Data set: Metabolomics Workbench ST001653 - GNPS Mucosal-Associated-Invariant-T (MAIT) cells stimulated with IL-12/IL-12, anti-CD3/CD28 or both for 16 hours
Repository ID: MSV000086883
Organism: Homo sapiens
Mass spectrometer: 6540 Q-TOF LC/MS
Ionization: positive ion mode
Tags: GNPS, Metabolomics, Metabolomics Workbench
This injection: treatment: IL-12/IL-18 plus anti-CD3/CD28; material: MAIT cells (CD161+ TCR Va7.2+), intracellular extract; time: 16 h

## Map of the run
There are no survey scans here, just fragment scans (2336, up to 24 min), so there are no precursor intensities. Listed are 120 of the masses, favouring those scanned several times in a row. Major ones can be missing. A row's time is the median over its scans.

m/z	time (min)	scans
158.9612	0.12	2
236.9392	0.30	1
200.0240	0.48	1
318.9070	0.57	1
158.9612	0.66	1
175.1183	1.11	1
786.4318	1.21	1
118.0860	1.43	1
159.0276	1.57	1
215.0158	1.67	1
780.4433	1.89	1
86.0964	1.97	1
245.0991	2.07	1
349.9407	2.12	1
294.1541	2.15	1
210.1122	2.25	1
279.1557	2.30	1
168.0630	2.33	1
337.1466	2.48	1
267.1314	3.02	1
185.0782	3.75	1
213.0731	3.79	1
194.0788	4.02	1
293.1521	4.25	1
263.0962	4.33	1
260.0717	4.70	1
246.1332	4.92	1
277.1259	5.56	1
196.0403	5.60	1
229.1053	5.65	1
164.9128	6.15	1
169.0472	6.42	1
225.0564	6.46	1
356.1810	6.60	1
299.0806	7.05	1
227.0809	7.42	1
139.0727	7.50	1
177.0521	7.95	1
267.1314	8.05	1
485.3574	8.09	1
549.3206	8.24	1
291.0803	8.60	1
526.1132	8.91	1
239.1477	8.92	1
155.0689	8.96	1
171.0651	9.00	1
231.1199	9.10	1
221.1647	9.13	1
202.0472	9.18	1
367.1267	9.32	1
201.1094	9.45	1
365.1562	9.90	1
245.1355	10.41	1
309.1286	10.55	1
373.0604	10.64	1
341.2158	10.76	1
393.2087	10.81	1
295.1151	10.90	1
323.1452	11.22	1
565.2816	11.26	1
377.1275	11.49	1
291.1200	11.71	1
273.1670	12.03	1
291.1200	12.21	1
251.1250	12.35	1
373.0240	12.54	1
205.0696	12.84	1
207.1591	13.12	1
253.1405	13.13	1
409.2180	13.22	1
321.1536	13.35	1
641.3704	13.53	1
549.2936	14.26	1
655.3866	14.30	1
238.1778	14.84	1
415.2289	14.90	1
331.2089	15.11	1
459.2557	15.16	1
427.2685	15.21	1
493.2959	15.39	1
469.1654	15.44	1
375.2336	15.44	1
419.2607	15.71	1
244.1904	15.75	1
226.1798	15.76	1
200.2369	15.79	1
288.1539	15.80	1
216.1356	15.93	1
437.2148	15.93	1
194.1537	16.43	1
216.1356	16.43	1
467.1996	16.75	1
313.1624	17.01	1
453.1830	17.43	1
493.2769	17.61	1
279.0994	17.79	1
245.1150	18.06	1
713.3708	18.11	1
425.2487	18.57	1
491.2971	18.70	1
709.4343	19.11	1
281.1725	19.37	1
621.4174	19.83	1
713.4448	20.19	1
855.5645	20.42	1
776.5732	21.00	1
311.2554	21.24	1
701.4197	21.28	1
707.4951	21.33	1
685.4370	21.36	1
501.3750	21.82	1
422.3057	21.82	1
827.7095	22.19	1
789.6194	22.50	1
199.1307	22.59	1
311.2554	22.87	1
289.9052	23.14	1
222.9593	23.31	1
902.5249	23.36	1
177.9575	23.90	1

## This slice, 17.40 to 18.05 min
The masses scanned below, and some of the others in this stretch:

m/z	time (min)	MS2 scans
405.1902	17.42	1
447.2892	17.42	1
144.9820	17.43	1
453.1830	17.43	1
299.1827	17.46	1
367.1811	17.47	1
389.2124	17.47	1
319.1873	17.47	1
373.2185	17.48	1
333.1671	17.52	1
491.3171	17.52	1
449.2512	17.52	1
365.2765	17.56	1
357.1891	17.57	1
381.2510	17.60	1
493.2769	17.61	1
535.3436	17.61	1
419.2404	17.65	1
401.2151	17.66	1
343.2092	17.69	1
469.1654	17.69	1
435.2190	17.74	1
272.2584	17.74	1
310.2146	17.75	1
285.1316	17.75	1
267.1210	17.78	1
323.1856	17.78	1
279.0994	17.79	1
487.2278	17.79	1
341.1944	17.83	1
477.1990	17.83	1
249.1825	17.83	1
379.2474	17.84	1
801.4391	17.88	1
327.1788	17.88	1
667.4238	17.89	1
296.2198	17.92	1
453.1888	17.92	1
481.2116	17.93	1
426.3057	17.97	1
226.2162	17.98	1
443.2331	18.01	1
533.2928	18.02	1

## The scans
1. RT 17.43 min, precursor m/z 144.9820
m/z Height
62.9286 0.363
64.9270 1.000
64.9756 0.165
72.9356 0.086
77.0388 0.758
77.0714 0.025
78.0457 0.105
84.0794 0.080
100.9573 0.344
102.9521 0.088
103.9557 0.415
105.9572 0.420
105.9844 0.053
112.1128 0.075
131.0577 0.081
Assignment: Likely inorganic or metal-containing ion.

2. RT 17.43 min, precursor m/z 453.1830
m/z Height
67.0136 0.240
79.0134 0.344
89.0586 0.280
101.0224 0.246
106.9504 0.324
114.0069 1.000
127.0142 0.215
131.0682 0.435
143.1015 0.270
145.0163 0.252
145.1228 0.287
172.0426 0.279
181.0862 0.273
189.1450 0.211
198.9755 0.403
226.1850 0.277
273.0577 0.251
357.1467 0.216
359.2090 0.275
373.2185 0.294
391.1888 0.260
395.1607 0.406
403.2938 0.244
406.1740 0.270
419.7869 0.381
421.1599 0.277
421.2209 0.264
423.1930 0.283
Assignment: Losses from the precursor: HPO3 to 373.2185. Small ions: 145.1228 C8H17O2+, 101.0224 C4H5O3+.

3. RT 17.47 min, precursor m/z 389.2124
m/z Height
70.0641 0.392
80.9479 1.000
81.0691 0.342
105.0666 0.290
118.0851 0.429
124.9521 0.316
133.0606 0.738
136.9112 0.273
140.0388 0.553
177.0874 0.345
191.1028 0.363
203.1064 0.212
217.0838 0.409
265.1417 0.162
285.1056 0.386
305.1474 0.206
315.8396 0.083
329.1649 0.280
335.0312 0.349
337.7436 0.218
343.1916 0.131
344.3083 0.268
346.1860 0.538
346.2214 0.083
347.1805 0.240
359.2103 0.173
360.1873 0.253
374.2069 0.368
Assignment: Small ions: 81.0691 C6H9+, 70.0641 C4H8N+. Possible markers: 70.0641 (proline immonium).

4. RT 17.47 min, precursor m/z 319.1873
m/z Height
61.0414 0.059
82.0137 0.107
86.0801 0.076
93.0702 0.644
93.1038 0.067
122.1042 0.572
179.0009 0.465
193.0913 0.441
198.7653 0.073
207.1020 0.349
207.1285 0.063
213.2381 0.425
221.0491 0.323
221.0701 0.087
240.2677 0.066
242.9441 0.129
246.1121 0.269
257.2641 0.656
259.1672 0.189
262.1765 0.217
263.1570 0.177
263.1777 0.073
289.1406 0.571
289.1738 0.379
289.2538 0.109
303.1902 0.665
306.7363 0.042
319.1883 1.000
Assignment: Losses from the precursor: C2H4O2 to 259.1672. Small ions: 93.0702 C7H9+.

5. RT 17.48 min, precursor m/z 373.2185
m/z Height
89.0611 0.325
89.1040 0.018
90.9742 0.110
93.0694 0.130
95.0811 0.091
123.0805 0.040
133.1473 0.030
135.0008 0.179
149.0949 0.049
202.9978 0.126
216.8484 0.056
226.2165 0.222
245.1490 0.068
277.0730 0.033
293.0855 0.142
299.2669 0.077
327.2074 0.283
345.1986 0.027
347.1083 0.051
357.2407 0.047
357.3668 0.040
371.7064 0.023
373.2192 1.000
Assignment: Small ions: 123.0805 C8H11O+, 93.0694 C7H9+.

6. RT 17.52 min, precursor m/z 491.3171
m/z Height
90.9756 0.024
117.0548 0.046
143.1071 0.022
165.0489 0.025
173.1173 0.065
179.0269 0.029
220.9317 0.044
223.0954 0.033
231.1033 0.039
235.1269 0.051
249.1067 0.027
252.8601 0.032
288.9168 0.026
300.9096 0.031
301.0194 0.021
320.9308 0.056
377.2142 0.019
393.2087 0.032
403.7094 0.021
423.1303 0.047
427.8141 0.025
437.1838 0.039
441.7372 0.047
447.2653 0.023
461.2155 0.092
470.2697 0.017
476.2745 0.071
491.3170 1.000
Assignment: Small ions: 173.1173 C9H17O3+, 143.1071 C8H15O2+, 117.0548 C5H9O3+.

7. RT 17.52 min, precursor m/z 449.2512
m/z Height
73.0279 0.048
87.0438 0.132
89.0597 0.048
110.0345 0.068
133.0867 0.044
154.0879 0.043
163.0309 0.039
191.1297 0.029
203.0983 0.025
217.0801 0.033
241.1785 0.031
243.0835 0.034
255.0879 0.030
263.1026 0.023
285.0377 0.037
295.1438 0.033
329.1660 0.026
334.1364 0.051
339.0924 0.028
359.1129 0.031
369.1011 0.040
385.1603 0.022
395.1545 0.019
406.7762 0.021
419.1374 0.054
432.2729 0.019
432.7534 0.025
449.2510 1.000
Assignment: Small ions: 133.0867 C6H13O3+, 110.0345 C4H4N3O+, 89.0597 C4H9O2+, 87.0438 C4H7O2+, 73.0279 C3H5O2+. Possible markers: 133.0867 (polyethylene glycol unit), 89.0597 (polyethylene glycol unit).

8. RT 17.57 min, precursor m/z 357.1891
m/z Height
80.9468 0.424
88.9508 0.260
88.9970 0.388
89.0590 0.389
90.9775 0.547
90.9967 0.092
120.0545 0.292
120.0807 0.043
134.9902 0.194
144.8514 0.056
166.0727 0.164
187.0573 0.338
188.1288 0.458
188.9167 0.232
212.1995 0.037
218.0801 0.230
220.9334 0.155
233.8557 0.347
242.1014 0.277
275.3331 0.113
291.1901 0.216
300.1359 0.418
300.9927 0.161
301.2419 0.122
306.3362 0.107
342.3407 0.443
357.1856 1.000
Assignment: Small ions: 120.0807 C8H10N+, 89.0590 C4H9O2+. Possible markers: 89.0590 (polyethylene glycol unit).

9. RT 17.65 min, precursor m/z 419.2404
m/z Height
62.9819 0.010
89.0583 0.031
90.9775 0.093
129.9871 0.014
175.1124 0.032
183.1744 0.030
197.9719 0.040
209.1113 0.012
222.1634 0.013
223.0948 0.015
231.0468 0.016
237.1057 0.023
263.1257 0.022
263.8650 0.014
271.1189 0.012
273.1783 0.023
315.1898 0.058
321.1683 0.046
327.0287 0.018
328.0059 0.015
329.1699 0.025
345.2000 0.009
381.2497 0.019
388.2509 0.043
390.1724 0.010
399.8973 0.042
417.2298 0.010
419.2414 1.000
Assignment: Tentative composition C22H36NaO6+.

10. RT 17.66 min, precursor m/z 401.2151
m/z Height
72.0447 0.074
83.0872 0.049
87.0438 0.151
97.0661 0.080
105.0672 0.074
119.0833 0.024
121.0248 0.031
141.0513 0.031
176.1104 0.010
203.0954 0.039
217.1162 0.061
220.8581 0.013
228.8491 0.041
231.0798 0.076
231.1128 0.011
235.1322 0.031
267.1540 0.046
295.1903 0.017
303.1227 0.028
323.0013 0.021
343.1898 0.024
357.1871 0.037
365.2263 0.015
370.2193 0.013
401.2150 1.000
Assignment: Small ions: 87.0438 C4H7O2+, 72.0447 C3H6NO+.

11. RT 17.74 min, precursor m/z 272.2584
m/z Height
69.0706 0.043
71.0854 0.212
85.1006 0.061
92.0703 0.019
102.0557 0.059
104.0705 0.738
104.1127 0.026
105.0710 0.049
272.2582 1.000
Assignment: The ion is C16H34NO2+.
Fragment ions:
- 69.0706 = C5H9+
- 71.0854 = C5H11+
- 85.1006 = C6H13+
- 102.0557 = C4H8NO2+
- 104.0705 = C4H10NO2+
- 272.2582 = C16H34NO2+ (precursor)

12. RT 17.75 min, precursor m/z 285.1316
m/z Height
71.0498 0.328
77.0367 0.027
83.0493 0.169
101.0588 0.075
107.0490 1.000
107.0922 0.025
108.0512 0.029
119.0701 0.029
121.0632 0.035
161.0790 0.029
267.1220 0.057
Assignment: Ion C14H21O6+, likely [M+H]+ of C14H20O6; structure open. Class: Fatty Acyls.
Fragment ions:
- 71.0498 = C4H7O+
- 83.0493 = C5H7O+
- 101.0588 = C5H9O2+
- 107.0490 = C7H7O+
- 267.1220 = C14H19O5+ (H2O lost)
Candidates for C14H20O6 [M+H]+, with the chance of each:
- O=C(CCc1ccc(O)cc1)OCC(CO)(CO)CO (in silico) 0.18
- none of these 0.82

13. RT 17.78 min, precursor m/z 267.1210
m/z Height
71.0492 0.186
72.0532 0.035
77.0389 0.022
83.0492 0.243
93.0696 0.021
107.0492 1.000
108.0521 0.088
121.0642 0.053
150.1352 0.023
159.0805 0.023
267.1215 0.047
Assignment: The ion is C14H19O5+.
Fragment ions:
- 71.0492 = C4H7O+
- 83.0492 = C5H7O+
- 107.0492 = C7H7O+
- 121.0642 = C8H9O+
- 267.1215 = C14H19O5+ (precursor)

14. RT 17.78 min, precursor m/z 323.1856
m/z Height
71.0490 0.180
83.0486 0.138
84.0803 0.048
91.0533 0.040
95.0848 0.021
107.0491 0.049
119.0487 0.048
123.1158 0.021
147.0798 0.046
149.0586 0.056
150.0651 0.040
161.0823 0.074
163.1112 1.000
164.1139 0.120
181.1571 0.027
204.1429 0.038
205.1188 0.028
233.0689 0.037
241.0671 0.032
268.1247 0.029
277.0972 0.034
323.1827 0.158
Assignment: Tentative composition C18H27O5+.
Fragment ions:
- 71.0490 = C4H7O+
- 83.0486 = C5H7O+
- 107.0491 = C7H7O+
- 119.0487 = C8H7O+
- 147.0798 = C10H11O+
- 163.1112 = C11H15O+
- 323.1827 = C18H27O5+ (precursor)
Candidates for C18H26O5 [M+H]+, with the chance of each:
- CC(C)(C)c1cc(CCC(=O)OCC2(CO)COC2)ccc1O (in silico) 0.14
- none of these 0.86

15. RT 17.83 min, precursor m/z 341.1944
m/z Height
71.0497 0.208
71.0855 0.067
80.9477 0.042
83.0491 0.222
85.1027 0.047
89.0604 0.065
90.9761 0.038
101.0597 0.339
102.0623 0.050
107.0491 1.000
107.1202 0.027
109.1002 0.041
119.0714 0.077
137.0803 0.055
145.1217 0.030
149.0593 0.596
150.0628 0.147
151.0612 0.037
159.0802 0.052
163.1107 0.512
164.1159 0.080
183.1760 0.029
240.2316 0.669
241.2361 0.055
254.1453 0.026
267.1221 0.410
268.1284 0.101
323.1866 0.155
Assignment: Ion C18H29O6+, likely [M+H]+ of C18H28O6; structure open.
Fragment ions:
- 71.0497 = C4H7O+
- 71.0855 = C5H11+
- 83.0491 = C5H7O+
- 89.0604 = C4H9O2+
- 101.0597 = C5H9O2+
- 107.0491 = C7H7O+
- 109.1002 = C8H13+
- 137.0803 = C5H13O4+
- 149.0593 = C9H9O2+
- 159.0802 = C11H11O+
- 163.1107 = C11H15O+
- 267.1221 = C14H19O5+ (C4H10O lost)
- 323.1866 = C18H27O5+ (H2O lost)
Candidates for C18H28O6 [M+H]+, with the chance of each:
- CC(C)(C)c1cc(CCC(=O)OCC(CO)(CO)CO)ccc1O (in silico) 0.21
- none of these 0.79

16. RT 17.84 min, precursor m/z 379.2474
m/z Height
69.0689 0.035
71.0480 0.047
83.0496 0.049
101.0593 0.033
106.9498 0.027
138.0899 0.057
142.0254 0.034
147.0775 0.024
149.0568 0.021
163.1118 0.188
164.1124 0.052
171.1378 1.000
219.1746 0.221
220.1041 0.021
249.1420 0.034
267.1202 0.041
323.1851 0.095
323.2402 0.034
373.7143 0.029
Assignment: Tentative composition C22H35O5+.
Fragment ions:
- 83.0496 = C5H7O+
- 163.1118 = C11H15O+
- 171.1378 = C10H19O2+
- 219.1746 = C15H23O+
- 323.1851 = C18H27O5+ (C4H8 lost)

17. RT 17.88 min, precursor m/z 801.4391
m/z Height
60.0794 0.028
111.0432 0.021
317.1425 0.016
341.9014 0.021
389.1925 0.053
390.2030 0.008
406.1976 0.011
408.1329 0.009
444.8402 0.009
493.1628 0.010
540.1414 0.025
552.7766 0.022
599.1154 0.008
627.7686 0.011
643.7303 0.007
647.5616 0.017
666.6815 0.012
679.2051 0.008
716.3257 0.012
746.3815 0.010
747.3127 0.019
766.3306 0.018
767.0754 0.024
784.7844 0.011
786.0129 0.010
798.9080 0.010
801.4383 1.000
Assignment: Tentative composition C42H66NaO13+.

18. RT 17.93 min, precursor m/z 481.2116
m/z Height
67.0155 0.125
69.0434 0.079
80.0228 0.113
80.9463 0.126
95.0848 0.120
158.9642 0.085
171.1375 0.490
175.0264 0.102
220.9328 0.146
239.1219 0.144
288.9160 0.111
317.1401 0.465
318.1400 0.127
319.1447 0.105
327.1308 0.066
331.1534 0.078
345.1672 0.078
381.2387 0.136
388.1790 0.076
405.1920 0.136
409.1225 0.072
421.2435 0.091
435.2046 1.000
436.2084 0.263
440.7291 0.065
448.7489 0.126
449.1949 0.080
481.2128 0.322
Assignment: Losses from the precursor: CH2O2 to 435.2046. Small ions: 95.0848 C7H11+.

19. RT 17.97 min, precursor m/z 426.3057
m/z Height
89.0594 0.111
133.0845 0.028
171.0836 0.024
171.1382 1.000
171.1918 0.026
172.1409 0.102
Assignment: Tentatively CCCCCCCC(=O)OCCOCCOCCOCCOCCOCCO (C20H40O8, [M+NH4]+).
Fragment ions:
- 89.0594 = C4H9O2+
- 171.1382 = C10H19O2+
Candidates for C20H40O8 [M+NH4]+, with the chance of each:
- CCCCCCCC(=O)OCCOCCOCCOCCOCCOCCO 0.51
- none of these 0.49

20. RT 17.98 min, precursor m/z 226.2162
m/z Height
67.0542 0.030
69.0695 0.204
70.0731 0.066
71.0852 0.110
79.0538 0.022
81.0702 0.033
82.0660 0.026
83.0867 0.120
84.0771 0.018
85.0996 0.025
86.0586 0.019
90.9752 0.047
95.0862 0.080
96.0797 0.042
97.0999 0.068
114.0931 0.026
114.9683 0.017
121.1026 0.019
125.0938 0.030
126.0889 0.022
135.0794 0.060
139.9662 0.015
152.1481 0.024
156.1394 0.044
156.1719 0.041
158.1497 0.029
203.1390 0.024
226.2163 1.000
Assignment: Ion C14H28NO+, likely [M+H]+ of C14H27NO; structure open.

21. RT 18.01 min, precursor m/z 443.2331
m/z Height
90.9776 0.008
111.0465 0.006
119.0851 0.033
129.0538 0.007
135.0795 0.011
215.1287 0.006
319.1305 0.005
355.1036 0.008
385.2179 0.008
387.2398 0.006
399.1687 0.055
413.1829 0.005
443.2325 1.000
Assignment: The ion is C28H31N2O3+. Class: Benzopyrans.
Fragment ions:
- 119.0851 = C9H11+
- 129.0538 = C6H9O3+
- 135.0795 = C9H11O+
- 385.2179 = C27H29O2+ (CH2N2O lost)
- 399.1687 = C25H23N2O3+ (C3H8 lost)
- 443.2325 = C28H31N2O3+ (precursor)

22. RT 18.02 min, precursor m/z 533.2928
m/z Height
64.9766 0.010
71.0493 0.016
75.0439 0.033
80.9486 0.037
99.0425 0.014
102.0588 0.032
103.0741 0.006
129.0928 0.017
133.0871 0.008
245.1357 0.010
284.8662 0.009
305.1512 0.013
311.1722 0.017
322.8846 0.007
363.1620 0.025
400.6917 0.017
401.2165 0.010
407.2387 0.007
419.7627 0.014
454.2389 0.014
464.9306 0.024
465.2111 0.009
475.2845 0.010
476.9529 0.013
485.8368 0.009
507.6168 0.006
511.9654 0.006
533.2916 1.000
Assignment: Small ions: 75.0439 C3H7O2+, 71.0493 C4H7O+.

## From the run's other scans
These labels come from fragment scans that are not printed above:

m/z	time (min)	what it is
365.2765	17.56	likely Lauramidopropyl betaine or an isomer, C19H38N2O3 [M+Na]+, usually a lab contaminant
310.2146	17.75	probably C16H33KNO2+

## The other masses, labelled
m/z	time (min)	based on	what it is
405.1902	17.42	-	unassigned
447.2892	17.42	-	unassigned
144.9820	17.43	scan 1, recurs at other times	probably an inorganic or metal-containing ion (perhaps background, or a peak's tail)
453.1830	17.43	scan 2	unassigned
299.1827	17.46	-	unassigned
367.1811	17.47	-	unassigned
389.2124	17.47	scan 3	unassigned
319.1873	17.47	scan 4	unassigned
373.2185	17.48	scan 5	unassigned
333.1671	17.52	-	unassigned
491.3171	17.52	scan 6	unassigned
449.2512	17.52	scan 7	unassigned
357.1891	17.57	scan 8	unassigned
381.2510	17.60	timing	probably [M+K]+ of the molecule that gives 365.2765 (likely Lauramidopropyl betaine or an isomer), usually a lab contaminant
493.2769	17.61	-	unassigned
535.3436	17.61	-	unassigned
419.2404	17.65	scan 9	tentatively C22H36NaO6+
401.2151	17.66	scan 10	unassigned
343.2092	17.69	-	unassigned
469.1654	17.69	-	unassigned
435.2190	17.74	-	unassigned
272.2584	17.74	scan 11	C16H34NO2+
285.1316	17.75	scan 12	probably C14H20O6 [M+H]+
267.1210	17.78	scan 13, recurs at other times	C14H19O5+ (perhaps background, or a peak's tail)
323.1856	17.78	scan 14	tentatively C18H27O5+
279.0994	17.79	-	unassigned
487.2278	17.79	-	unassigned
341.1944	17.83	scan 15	probably C18H28O6 [M+H]+
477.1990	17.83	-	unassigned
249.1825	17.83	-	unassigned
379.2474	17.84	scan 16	tentatively C22H35O5+
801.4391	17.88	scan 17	tentatively C42H66NaO13+
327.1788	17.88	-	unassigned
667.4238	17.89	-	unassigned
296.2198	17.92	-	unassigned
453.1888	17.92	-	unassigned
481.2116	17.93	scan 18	unassigned
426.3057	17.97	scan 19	tentatively CCCCCCCC(=O)OCCOCCOCCOCCOCCOCCO, C20H40O8 [M+NH4]+, usually a lab contaminant
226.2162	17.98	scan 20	probably C14H27NO [M+H]+
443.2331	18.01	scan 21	C28H31N2O3+
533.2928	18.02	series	probably an ethoxylated polymer, one of a series 44.026 Da apart in neutral mass

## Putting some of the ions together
- At 17.56 min, 2 masses probably come from one molecule, likely Lauramidopropyl betaine or an isomer (C19H38N2O3), usually a lab contaminant: 365.2765 [M+Na]+ and 381.2510 [M+K]+.